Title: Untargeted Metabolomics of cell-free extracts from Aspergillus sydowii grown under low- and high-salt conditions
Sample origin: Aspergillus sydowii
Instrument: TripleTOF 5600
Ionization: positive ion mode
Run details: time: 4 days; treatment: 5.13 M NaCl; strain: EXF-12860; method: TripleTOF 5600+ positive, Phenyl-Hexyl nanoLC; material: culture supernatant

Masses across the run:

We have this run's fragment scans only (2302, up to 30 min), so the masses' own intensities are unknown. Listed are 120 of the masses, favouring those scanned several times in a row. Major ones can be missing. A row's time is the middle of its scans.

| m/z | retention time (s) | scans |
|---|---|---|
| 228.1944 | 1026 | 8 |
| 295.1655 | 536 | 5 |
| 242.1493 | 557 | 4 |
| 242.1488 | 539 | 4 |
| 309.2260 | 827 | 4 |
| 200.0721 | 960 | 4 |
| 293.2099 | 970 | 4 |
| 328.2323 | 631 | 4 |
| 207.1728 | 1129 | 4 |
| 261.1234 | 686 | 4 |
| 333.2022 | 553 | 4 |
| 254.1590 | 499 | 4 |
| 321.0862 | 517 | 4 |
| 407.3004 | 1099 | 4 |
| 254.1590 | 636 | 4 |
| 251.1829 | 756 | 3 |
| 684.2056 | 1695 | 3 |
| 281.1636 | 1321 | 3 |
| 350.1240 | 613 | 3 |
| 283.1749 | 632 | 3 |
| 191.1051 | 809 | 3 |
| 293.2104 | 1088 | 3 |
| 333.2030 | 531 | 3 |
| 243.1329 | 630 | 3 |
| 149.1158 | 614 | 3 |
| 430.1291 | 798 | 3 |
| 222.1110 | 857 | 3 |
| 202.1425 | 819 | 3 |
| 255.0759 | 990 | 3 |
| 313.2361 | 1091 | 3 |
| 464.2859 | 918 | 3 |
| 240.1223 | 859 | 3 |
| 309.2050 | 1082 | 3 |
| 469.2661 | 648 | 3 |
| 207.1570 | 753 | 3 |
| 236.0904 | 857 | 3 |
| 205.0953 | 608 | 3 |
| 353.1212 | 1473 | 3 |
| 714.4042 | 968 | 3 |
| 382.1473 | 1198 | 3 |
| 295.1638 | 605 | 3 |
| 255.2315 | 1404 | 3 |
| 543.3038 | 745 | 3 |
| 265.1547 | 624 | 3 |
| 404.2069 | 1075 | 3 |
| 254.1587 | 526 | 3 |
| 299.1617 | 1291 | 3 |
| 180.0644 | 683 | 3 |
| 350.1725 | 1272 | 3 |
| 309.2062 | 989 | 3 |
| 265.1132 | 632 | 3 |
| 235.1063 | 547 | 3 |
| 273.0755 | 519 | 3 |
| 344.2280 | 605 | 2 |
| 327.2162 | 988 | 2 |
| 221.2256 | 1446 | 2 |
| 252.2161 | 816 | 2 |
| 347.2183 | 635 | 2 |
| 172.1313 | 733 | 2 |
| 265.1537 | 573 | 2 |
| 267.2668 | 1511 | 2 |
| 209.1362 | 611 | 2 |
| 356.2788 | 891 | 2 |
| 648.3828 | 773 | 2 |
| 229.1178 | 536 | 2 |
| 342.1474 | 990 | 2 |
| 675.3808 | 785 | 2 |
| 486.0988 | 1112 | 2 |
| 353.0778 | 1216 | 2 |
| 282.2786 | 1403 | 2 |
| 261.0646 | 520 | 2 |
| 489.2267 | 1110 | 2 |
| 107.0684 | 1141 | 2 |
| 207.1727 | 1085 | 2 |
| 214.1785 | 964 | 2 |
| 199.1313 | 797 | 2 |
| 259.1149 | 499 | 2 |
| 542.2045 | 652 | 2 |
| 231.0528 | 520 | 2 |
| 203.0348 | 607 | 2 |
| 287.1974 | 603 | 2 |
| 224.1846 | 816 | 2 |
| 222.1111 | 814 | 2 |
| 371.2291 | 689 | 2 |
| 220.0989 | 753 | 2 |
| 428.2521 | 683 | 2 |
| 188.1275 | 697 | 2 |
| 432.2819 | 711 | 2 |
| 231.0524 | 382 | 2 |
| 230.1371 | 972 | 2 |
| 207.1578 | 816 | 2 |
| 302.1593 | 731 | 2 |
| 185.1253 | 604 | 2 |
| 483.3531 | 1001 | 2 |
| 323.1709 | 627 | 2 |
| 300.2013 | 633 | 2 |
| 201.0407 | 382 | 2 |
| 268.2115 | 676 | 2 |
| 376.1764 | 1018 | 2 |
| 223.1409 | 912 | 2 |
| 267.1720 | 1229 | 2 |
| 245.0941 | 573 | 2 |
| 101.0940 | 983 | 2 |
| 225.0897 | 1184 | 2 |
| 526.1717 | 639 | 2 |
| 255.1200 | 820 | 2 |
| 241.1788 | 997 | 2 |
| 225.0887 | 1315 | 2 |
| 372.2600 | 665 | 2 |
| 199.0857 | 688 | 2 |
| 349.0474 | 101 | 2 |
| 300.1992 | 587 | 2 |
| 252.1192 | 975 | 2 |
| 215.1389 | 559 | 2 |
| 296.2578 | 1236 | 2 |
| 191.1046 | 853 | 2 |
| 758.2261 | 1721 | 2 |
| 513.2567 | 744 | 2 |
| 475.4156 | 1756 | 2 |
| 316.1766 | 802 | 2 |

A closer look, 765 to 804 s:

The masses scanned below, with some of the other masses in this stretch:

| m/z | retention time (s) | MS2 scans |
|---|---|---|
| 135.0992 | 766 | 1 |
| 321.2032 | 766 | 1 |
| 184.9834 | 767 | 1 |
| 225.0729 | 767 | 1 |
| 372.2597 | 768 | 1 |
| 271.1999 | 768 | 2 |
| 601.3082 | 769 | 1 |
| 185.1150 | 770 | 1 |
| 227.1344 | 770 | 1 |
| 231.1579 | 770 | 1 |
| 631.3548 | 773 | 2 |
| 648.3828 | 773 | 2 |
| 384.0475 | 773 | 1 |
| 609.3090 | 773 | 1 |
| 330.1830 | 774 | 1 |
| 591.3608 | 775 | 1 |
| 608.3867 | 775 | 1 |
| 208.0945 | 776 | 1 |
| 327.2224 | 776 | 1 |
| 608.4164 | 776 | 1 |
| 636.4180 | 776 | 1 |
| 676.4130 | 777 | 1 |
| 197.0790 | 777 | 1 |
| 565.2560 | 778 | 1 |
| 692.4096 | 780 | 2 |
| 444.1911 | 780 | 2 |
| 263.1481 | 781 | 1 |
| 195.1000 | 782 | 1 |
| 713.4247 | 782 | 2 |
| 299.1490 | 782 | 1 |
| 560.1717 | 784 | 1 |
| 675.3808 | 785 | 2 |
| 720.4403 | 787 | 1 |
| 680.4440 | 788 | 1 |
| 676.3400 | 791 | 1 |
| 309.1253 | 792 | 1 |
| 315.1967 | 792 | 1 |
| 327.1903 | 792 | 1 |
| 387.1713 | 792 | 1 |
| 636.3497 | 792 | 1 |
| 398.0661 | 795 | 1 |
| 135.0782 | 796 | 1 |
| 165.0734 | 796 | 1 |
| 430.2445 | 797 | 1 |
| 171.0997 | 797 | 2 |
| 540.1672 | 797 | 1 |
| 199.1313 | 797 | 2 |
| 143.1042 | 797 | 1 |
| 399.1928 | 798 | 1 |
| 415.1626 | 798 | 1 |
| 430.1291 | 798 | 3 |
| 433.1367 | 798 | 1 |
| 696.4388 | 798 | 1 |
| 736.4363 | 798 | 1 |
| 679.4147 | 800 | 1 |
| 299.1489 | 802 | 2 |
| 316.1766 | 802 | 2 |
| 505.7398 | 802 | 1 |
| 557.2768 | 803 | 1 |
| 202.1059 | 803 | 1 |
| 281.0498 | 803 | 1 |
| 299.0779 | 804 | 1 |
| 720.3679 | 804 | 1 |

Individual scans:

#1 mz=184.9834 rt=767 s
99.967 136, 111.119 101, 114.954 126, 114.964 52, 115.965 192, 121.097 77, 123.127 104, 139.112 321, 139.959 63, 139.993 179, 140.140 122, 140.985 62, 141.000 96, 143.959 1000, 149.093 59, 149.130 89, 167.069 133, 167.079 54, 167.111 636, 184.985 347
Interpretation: Likely inorganic or metal-containing ion. A better scan would help confirm this. Estimated probability 0.60.

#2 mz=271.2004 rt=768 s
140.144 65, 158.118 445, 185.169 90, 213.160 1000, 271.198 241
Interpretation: Ion C14H27N2O3+, likely [M+H]+ of C14H26N2O3; structure open. Estimated probability 0.84.
Assigned peaks:
  213.160 C11H21N2O2+ (loss of C3H6O)
  158.118 C8H16NO2+
  140.144 C9H18N+

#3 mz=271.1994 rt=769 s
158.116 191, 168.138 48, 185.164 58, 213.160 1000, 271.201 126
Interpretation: Ion C14H27N2O3+, likely [M+H]+ of C14H26N2O3; structure open. Estimated probability 0.84.
Assigned peaks:
  271.201 precursor
  213.160 C11H21N2O2+ (loss of C3H6O)
  185.164 C10H21N2O+ (loss of C4H6O2)
  168.138 C10H18NO+
  158.116 C8H16NO2+

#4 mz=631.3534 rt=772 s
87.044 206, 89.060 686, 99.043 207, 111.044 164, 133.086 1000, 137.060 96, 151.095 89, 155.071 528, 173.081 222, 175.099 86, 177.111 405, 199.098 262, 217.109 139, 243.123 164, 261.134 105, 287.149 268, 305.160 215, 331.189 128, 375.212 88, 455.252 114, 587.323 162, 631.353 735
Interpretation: Ion C28H55O15+, likely [M+H]+ of C28H54O15; structure open. Estimated probability 0.73.
Chance of each structure for C28H54O15 [M+H]+:
  OCCOCCOCCOCCOCCOCCOC1COC2C(OCCOCCOCCOCCOCCO)COC12 (in silico): 0.05
  O=C(O)CCCCC(=O)OCCOCCOCCOCCOCCOCCOCCOCCOCCOCCOCCO: 0.04
  O=C(CCCCC(=O)OCCOCCOCCOCCOCCOCCO)OCCOCCOCCOCCOCCO (in silico): 0.03
  none of these: 0.88
Assigned peaks:
  631.353 precursor
  587.323 C26H51O14+ (loss of C2H4O)
  455.252 C20H39O11+
  331.189 C20H27O4+
  305.160 C14H25O7+
  287.149 C14H23O6+
  261.134 C12H21O6+
  243.123 C12H19O5+
  217.109 C10H17O5+
  199.098 C10H15O4+
  177.111 C8H17O4+
  173.081 C8H13O4+
  155.071 C8H11O3+
  137.060 C8H9O2+
  133.086 C6H13O3+
  111.044 C6H7O2+
  99.043 C5H7O2+
  89.060 C4H9O2+
  87.044 C4H7O2+

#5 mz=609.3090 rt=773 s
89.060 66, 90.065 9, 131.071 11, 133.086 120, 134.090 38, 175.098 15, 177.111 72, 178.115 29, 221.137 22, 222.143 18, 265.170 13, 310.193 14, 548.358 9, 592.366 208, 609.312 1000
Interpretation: Ion C26H50NaO14+, likely [M+Na]+ of C26H50O14; structure open. This ion alone may not settle the call. Estimated probability 0.83.
Assigned peaks:
  609.312 precursor
  221.137 C10H21O5+
  177.111 C8H17O4+
  175.098 C8H15O4+
  133.086 C6H13O3+
  131.071 C6H11O3+
  89.060 C4H9O2+

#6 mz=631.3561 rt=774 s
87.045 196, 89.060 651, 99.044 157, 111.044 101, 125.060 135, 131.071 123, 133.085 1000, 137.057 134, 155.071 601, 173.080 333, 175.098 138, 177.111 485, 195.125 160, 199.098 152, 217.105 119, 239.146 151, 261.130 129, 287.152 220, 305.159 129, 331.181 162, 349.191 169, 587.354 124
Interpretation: Ion C28H55O15+, likely [M+H]+ of C28H54O15; structure open. Estimated probability 0.73.
Chance of each structure for C28H54O15 [M+H]+:
  OCCOCCOCCOCCOCCOCCOC1COC2C(OCCOCCOCCOCCOCCO)COC12 (in silico): 0.05
  O=C(O)CCCCC(=O)OCCOCCOCCOCCOCCOCCOCCOCCOCCOCCOCCO: 0.04
  O=C(CCCCC(=O)OCCOCCOCCOCCOCCOCCO)OCCOCCOCCOCCOCCO (in silico): 0.03
  none of these: 0.88
Assigned peaks:
  305.159 C14H25O7+
  287.152 C14H23O6+
  261.130 C19H17O+
  239.146 C17H19O+
  217.105 C10H17O5+
  199.098 C10H15O4+
  195.125 C8H19O5+
  177.111 C8H17O4+
  175.098 C8H15O4+
  173.080 C8H13O4+
  155.071 C8H11O3+
  133.085 C6H13O3+
  131.071 C6H11O3+
  125.060 C7H9O2+
  111.044 C6H7O2+
  99.044 C5H7O2+
  89.060 C4H9O2+
  87.045 C4H7O2+

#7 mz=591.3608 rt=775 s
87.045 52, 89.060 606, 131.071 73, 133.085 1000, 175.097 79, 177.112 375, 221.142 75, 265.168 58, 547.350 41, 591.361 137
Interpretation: Best structure, with high confidence: HO-PEG13-OH, OCCOCCOCCOCCOCCOCCOCCOCCOCCOCCOCCOCCOCCO (C26H54O14, [M+H]+). Estimated probability 0.94.
Chance of each structure for C26H54O14 [M+H]+:
  HO-PEG13-OH, OCCOCCOCCOCCOCCOCCOCCOCCOCCOCCOCCOCCOCCO: 0.94
  none of these: 0.06
Assigned peaks:
  591.361 precursor
  265.168 C12H25O6+ (piece *CCOCCOCCOCCOCCOCCO)
  177.112 C8H17O4+ (piece *CCOCCOCCOCCO)
  175.097 C8H15O4+
  133.085 C6H13O3+ (piece *CCOCCOCCO)
  131.071 C6H11O3+
  89.060 C4H9O2+ (piece *CCOCCO)
  87.045 C4H7O2+

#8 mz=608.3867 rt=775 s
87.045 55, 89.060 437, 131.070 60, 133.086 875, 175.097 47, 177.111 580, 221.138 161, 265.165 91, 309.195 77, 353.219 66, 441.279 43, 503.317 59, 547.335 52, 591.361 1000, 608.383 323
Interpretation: Appears at about the same time as scan 7, and the two masses fit one molecule, C26H54O14, as [M+H]+ there and [M+NH4]+ here. [M+NH4]+ of C26H54O14, probably HO-PEG13-OH, OCCOCCOCCOCCOCCOCCOCCOCCOCCOCCOCCOCCOCCO. Estimated probability 0.85.
Chance of each structure for C26H54O14 [M+NH4]+:
  HO-PEG13-OH, OCCOCCOCCOCCOCCOCCOCCOCCOCCOCCOCCOCCOCCO: 0.85
  none of these: 0.15
Assigned peaks:
  608.383 precursor
  591.361 C26H55O14+ (loss of NH3)
  547.335 C24H51O13+ (piece *OCCOCCOCCOCCOCCOCCOCCOCCOCCOCCOCCOCCO)
  265.165 C12H25O6+ (piece *CCOCCOCCOCCOCCOCCO)
  221.138 C10H21O5+ (piece *CCOCCOCCOCCOCCO)
  177.111 C8H17O4+ (piece *CCOCCOCCOCCO)
  175.097 C8H15O4+
  133.086 C6H13O3+ (piece *CCOCCOCCO)
  131.070 C6H11O3+
  89.060 C4H9O2+ (piece *CCOCCO)
  87.045 C4H7O2+

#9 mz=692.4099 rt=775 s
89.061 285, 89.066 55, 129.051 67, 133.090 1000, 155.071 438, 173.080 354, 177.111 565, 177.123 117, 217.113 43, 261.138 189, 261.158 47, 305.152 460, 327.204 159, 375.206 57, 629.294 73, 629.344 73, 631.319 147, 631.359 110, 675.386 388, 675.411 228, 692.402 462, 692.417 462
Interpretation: Ion formula probably C30H62NO16+. A better scan would help confirm this. Estimated probability 0.87.
Assigned peaks:
  692.402 precursor
  675.386 C30H59O16+ (loss of NH3)
  631.359 C28H55O15+ (loss of C2H7NO)
  629.344 C28H53O15+
  327.204 C14H31O8+
  305.152 C21H21O2+
  177.111 C8H17O4+
  173.080 C8H13O4+
  155.071 C8H11O3+
  89.061 C4H9O2+

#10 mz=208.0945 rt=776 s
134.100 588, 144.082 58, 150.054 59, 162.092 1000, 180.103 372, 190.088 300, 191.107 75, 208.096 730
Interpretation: Ion C11H14NO3+, likely [M+H]+ of C11H13NO3; structure open. Estimated probability 0.74.
Assigned peaks:
  208.096 precursor
  190.088 C11H12NO2+ (loss of H2O)
  180.103 C10H14NO2+ (loss of CO)
  162.092 C10H12NO+ (loss of CH2O2)
  150.054 C8H8NO2+ (loss of C3H6O)
  144.082 C10H10N+ (loss of CH2O2 + H2O)

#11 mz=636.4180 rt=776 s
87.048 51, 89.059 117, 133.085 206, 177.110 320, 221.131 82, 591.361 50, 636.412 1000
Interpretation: Ion C28H62NO14+, likely [M+NH4]+ of C28H58O14; structure open. Estimated probability 0.72.
Chance of each structure for C28H58O14 [M+NH4]+:
  CCOCCOCCOCCOCCOCCOCCOCCOCCOCCOCCOCCOCCOCCO: 0.44
  none of these: 0.56
Assigned peaks:
  636.412 precursor
  591.361 C26H55O14+ (loss of C2H7N)
  221.131 C17H17+
  133.085 C6H13O3+
  89.059 C4H9O2+

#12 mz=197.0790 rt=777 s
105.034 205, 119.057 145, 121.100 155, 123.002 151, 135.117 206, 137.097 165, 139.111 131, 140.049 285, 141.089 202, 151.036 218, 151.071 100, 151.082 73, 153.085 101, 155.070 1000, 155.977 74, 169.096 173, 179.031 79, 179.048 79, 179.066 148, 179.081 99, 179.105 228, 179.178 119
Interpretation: Ion formula probably C10H13O4+.

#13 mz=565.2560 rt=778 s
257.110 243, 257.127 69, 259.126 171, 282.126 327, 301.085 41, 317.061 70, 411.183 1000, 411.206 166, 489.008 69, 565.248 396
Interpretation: Ion formula probably C32H33N6O4+. Estimated probability 0.58.
Chance of each structure for C32H32N6O4 [M+H]+:
  O=C1NC(Cc2cn(C34CC5C(=O)N6CCCC6C(=O)N5C3Nc3ccccc34)c3ccccc23)C(=O)N2CCCC12 (in silico): 0.11
  Iso-naseseazine B, O=C1NC(Cc2c[nH]c3cc(C45CC6C(=O)N7CCCC7C(=O)N6C4Nc4ccccc45)ccc23)C(=O)N2CCCC12: 0.08
  none of these: 0.81
Assigned peaks:
  259.126 C18H15N2+
  257.110 C18H13N2+

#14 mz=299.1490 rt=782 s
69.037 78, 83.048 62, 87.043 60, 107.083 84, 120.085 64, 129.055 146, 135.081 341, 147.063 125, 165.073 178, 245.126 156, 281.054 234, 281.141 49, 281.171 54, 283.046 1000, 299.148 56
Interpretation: Ion formula probably C15H23O6+. A better scan would help confirm this. Some main peaks are unassigned, so the spectrum may be mixed.

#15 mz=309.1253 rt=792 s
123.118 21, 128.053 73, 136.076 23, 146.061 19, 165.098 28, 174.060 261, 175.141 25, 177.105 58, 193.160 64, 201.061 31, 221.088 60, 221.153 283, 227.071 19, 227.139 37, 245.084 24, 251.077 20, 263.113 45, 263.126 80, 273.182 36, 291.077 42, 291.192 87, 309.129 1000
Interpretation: [M+H]+ of C15H20N2O3S, probably benzylpenilloic acid, CC1(C)SC(CNC(=O)Cc2ccccc2)NC1C(=O)O. Estimated probability 0.71.
Chance of each structure for C15H20N2O3S [M+H]+:
  benzylpenilloic acid, CC1(C)SC(CNC(=O)Cc2ccccc2)NC1C(=O)O: 0.71
  none of these: 0.29
Assigned peaks:
  309.129 precursor
  227.139 C11H19N2O3+ (loss of C4H2S)
  227.071 C11H15O3S+ (loss of C4H6N2)
  221.153 C14H21O2+ (loss of CN2OS)
  193.160 C13H21O+
  177.105 C7H17N2OS+
  174.060 C7H12NO2S+ (piece *CC1NC(C(=O)O)C(C)(C)S1)
  146.061 C9H8NO+
  136.076 C8H10NO+ (piece *NC(=O)Cc1ccccc1)
  128.053 C6H10NS+
  123.118 C9H15+

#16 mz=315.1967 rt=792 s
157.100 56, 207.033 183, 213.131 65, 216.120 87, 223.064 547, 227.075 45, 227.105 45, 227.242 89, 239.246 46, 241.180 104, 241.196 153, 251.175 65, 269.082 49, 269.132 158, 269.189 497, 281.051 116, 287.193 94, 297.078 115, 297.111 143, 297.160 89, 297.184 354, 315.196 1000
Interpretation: Ion C20H27O3+, likely [M+H]+ of C20H26O3; structure open.

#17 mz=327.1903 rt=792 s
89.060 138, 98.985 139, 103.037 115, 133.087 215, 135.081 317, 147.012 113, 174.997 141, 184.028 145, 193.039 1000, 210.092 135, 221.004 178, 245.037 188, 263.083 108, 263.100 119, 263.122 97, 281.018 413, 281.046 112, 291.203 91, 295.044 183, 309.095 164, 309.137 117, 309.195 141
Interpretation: Ion formula probably C16H27N2O5+. The call may need more than this one scan.

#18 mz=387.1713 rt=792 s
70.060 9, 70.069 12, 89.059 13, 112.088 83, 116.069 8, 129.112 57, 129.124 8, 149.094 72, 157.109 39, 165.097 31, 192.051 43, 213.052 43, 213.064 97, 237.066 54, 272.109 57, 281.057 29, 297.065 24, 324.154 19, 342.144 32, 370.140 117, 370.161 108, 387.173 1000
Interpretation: [M+H]+ of C16H26N4O5S; best candidate, uncertain: COc1cc(C)c(S(=O)(=O)NC(N)=NCCCC(N)C(=O)O)c(C)c1C. Estimated probability 0.66.
Chance of each structure for C16H26N4O5S [M+H]+:
  COc1cc(C)c(S(=O)(=O)NC(N)=NCCCC(N)C(=O)O)c(C)c1C: 0.66
  none of these: 0.34
Assigned peaks:
  387.173 precursor
  370.140 C16H24N3O5S+ (loss of NH3)
  324.154 C15H22N3O5+ (loss of CH5NS)
  237.066 C6H13N4O4S+
  157.109 C6H13N4O+

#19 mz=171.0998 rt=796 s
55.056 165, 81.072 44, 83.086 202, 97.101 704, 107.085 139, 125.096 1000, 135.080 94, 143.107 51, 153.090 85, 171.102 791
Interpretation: Ion formula probably C9H15O3+. A better scan would help confirm this. Estimated probability 0.77.
Assigned peaks:
  171.102 precursor
  153.090 C9H13O2+ (loss of H2O)
  143.107 C8H15O2+ (loss of CO)
  135.080 C9H11O+ (loss of 2 H2O)
  125.096 C8H13O+ (loss of CH2O2)
  107.085 C8H11+ (loss of CH2O2 + H2O)
  97.101 C7H13+ (loss of C2H2O3)
  83.086 C6H11+ (loss of C3H4O3)
  81.072 C6H9+ (loss of C3H6O3)

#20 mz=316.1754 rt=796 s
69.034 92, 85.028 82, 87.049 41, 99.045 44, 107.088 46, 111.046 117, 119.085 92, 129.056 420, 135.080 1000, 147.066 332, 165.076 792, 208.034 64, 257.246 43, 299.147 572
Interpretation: Ion C15H26NO6+, likely [M+NH4]+ of C15H22O6; structure open. Estimated probability 0.86.
Chance of each structure for C15H22O6 [M+NH4]+:
  Cc1ccc(C2OC(CO)C(O)C(C(O)CO)O2)cc1C: 0.18
  Cc1ccc(C2OCC(O)C(C(O)C(O)CO)O2)c(C)c1: 0.05
  none of these: 0.77
Assigned peaks:
  299.147 C15H23O6+ (loss of NH3)
  165.076 C6H13O5+
  147.066 C6H11O4+
  135.080 C9H11O+
  129.056 C6H9O3+
  119.085 C9H11+
  111.046 C6H7O2+
  99.045 C5H7O2+
  85.028 C4H5O2+
  69.034 C4H5O+

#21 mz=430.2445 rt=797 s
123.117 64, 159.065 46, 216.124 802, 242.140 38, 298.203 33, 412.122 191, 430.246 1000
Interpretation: [M+H]+ of C21H35NO8; best candidate, uncertain: COC(=O)CCC(=O)OCCN1C(C)(C)CC(OC(=O)CCC(=O)OC)CC1(C)C. Estimated probability 0.67. Class: Carboxylic acids and derivatives.
Chance of each structure for C21H35NO8 [M+H]+:
  COC(=O)CCC(=O)OCCN1C(C)(C)CC(OC(=O)CCC(=O)OC)CC1(C)C: 0.67
  CC1(C)CC(OC(=O)CCCC(=O)O)CC(C)(C)N1CCOC(=O)CCCC(=O)O (in silico): 0.03
  none of these: 0.30
Assigned peaks:
  430.246 precursor
  298.203 C16H28NO4+
  242.140 C12H20NO4+
  216.124 C10H18NO4+
  159.065 C7H11O4+
  123.117 C9H15+

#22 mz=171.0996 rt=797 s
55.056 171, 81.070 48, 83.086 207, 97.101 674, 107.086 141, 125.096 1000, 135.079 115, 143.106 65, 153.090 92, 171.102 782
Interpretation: Ion formula probably C9H15O3+. A better scan would help confirm this. Estimated probability 0.82.
Assigned peaks:
  171.102 precursor
  153.090 C9H13O2+ (loss of H2O)
  143.106 C8H15O2+ (loss of CO)
  135.079 C9H11O+ (loss of 2 H2O)
  125.096 C8H13O+ (loss of CH2O2)
  107.086 C8H11+ (loss of CH2O2 + H2O)
  97.101 C7H13+ (loss of C2H2O3)
  83.086 C6H11+ (loss of C3H4O3)
  81.070 C6H9+ (loss of C3H6O3)

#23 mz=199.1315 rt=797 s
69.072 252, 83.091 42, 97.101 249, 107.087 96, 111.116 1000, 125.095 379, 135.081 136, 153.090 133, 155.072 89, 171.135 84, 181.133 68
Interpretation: Composition C11H19O3+; not identified further. A better scan would help confirm this. Estimated probability 0.97.
Assigned peaks:
  155.072 C8H11O3+ (loss of C3H8)
  153.090 C9H13O2+ (loss of C2H6O)
  135.081 C9H11O+
  125.095 C8H13O+ (loss of C3H6O2)
  111.116 C8H15+ (loss of C3H4O3)
  107.087 C8H11+ (loss of C3H8O3)
  97.101 C7H13+

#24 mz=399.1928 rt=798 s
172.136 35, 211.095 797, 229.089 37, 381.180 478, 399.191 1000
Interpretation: Ion formula probably C22H27N2O5+. Estimated probability 0.67.
Assigned peaks:
  399.191 precursor
  381.180 C22H25N2O4+ (loss of H2O)
  229.089 C14H13O3+
  211.095 C11H15O4+

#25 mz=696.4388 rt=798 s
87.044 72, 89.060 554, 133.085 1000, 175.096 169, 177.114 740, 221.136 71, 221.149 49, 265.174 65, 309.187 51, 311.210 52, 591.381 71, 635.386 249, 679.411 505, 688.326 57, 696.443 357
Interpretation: [M+NH4]+ of C30H62O16, probably HO-PEG15-OH, OCCOCCOCCOCCOCCOCCOCCOCCOCCOCCOCCOCCOCCOCCOCCO. Estimated probability 0.72.
Chance of each structure for C30H62O16 [M+NH4]+:
  HO-PEG15-OH, OCCOCCOCCOCCOCCOCCOCCOCCOCCOCCOCCOCCOCCOCCOCCO: 0.72
  none of these: 0.28
Assigned peaks:
  696.443 precursor
  679.411 C30H63O16+ (loss of NH3)
  635.386 C28H59O15+ (piece *OCCOCCOCCOCCOCCOCCOCCOCCOCCOCCOCCOCCOCCOCCO)
  309.187 C21H25O2+
  177.114 C8H17O4+ (piece *CCOCCOCCOCCO)
  175.096 C8H15O4+
  133.085 C6H13O3+ (piece *CCOCCOCCO)
  89.060 C4H9O2+ (piece *CCOCCO)
  87.044 C4H7O2+

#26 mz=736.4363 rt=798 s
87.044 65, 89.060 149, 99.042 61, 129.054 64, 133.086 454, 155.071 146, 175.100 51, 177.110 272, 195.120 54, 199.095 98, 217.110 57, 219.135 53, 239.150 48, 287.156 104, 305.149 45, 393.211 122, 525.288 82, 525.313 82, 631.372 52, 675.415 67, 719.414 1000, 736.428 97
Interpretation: Ion formula probably C32H66NO17+. Estimated probability 0.56.
Assigned peaks:
  736.428 precursor
  719.414 C32H63O17+ (loss of NH3)
  675.415 C31H63O15+ (loss of CH3NO2)
  239.150 C10H23O6+
  199.095 C10H15O4+
  177.110 C8H17O4+
  155.071 C8H11O3+
  133.086 C6H13O3+
  129.054 C6H9O3+
  99.042 C5H7O2+
  89.060 C4H9O2+
  87.044 C4H7O2+

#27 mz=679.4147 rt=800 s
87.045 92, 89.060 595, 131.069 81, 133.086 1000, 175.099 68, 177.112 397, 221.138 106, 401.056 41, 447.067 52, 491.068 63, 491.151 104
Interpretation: Appears at about the same time as scan 25, and together they fit one molecule, C30H62O16, as [M+NH4]+ there and [M+H]+ here. The ion is then C30H63O16+.
Assigned peaks:
  221.138 C10H21O5+
  177.112 C8H17O4+
  133.086 C6H13O3+
  131.069 C6H11O3+
  89.060 C4H9O2+
  87.045 C4H7O2+

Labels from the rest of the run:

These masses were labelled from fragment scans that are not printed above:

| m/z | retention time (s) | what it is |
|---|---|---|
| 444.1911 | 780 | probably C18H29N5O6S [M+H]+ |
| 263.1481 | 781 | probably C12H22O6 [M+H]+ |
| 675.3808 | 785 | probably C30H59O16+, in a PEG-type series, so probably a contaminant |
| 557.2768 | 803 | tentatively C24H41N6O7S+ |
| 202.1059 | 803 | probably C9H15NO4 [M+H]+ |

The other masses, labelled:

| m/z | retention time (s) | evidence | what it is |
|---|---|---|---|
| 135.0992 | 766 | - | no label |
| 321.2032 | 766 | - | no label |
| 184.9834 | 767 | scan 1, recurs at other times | probably an inorganic or metal-containing ion (perhaps background, or a peak's tail) |
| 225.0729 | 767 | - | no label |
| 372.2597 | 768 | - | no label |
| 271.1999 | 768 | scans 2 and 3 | probably C14H26N2O3 [M+H]+ |
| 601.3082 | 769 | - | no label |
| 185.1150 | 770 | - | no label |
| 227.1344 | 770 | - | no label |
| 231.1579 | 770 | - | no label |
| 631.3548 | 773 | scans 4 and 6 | probably C28H54O15 [M+H]+, in a PEG-type series, so probably a contaminant |
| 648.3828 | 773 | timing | probably [M+NH4]+ of the molecule that gives 631.3548 (C28H54O15), in a PEG-type series, so probably a contaminant |
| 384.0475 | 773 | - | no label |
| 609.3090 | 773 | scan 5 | probably C26H50O14 [M+Na]+ |
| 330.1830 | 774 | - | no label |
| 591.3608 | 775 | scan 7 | HO-PEG13-OH, C26H54O14 [M+H]+, usually a lab contaminant |
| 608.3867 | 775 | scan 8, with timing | probably [M+NH4]+ of the molecule that gives 591.3608 (HO-PEG13-OH), usually a lab contaminant |
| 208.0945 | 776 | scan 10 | probably C11H13NO3 [M+H]+ |
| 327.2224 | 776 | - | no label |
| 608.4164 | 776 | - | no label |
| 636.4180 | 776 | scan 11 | probably C28H58O14 [M+NH4]+, in a PEG-type series, so probably a contaminant |
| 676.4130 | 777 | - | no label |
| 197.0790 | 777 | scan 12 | tentatively C10H13O4+ |
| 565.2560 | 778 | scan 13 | tentatively C32H33N6O4+ |
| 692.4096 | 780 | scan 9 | tentatively C30H62NO16+, in a PEG-type series, so probably a contaminant |
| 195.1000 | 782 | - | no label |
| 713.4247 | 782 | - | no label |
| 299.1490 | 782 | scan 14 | tentatively C15H23O6+ (the spectrum may be mixed) |
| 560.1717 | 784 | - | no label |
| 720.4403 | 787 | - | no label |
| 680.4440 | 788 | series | probably a PEG-type polymer or detergent, in a series with steps of C2H4O |
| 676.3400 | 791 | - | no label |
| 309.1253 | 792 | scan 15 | likely benzylpenilloic acid, C15H20N2O3S [M+H]+ |
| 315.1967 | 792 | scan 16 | probably C20H26O3 [M+H]+ |
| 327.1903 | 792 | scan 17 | tentatively C16H27N2O5+ |
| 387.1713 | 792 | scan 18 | tentatively COc1cc(C)c(S(=O)(=O)NC(N)=NCCCC(N)C(=O)O)c(C)c1C, C16H26N4O5S [M+H]+ |
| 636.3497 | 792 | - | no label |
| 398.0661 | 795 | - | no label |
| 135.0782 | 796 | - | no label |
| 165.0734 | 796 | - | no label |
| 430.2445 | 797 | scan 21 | tentatively COC(=O)CCC(=O)OCCN1C(C)(C)CC(OC(=O)CCC(=O)OC)CC1(C)C, C21H35NO8 [M+H]+, usually a lab contaminant |
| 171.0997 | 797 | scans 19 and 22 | tentatively C9H15O3+ |
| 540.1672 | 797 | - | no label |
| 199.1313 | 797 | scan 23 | probably C11H19O3+ |
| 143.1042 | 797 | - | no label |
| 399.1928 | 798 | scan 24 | tentatively C22H27N2O5+ |
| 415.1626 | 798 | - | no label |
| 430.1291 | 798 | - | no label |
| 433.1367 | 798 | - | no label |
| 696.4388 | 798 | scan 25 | likely HO-PEG15-OH, C30H62O16 [M+NH4]+, usually a lab contaminant |
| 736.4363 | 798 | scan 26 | tentatively C32H66NO17+, in a PEG-type series, so probably a contaminant |
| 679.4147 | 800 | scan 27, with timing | probably [M+H]+ of the molecule that gives 696.4388 (likely HO-PEG15-OH), usually a lab contaminant |
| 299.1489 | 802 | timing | probably [M+H]+ of the molecule that gives 316.1766 (C15H22O6) |
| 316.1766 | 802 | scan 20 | probably C15H22O6 [M+NH4]+ |
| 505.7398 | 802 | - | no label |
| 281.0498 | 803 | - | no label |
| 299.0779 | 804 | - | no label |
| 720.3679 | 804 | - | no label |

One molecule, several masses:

- At 773 s, 2 masses probably come from one molecule, C28H54O15, in a PEG-type series, so probably a contaminant: 631.3548 [M+H]+ and 648.3828 [M+NH4]+.
- At 775 s, 2 masses probably come from one molecule, HO-PEG13-OH (C26H54O14), usually a lab contaminant: 591.3608 [M+H]+ and 608.3867 [M+NH4]+.
- At 798 s, 2 masses probably come from one molecule, likely HO-PEG15-OH (C30H62O16), usually a lab contaminant: 696.4388 [M+NH4]+ and 679.4147 [M+H]+.
- At 802 s, 2 masses probably come from one molecule, C15H22O6: 316.1766 [M+NH4]+ and 299.1489 [M+H]+.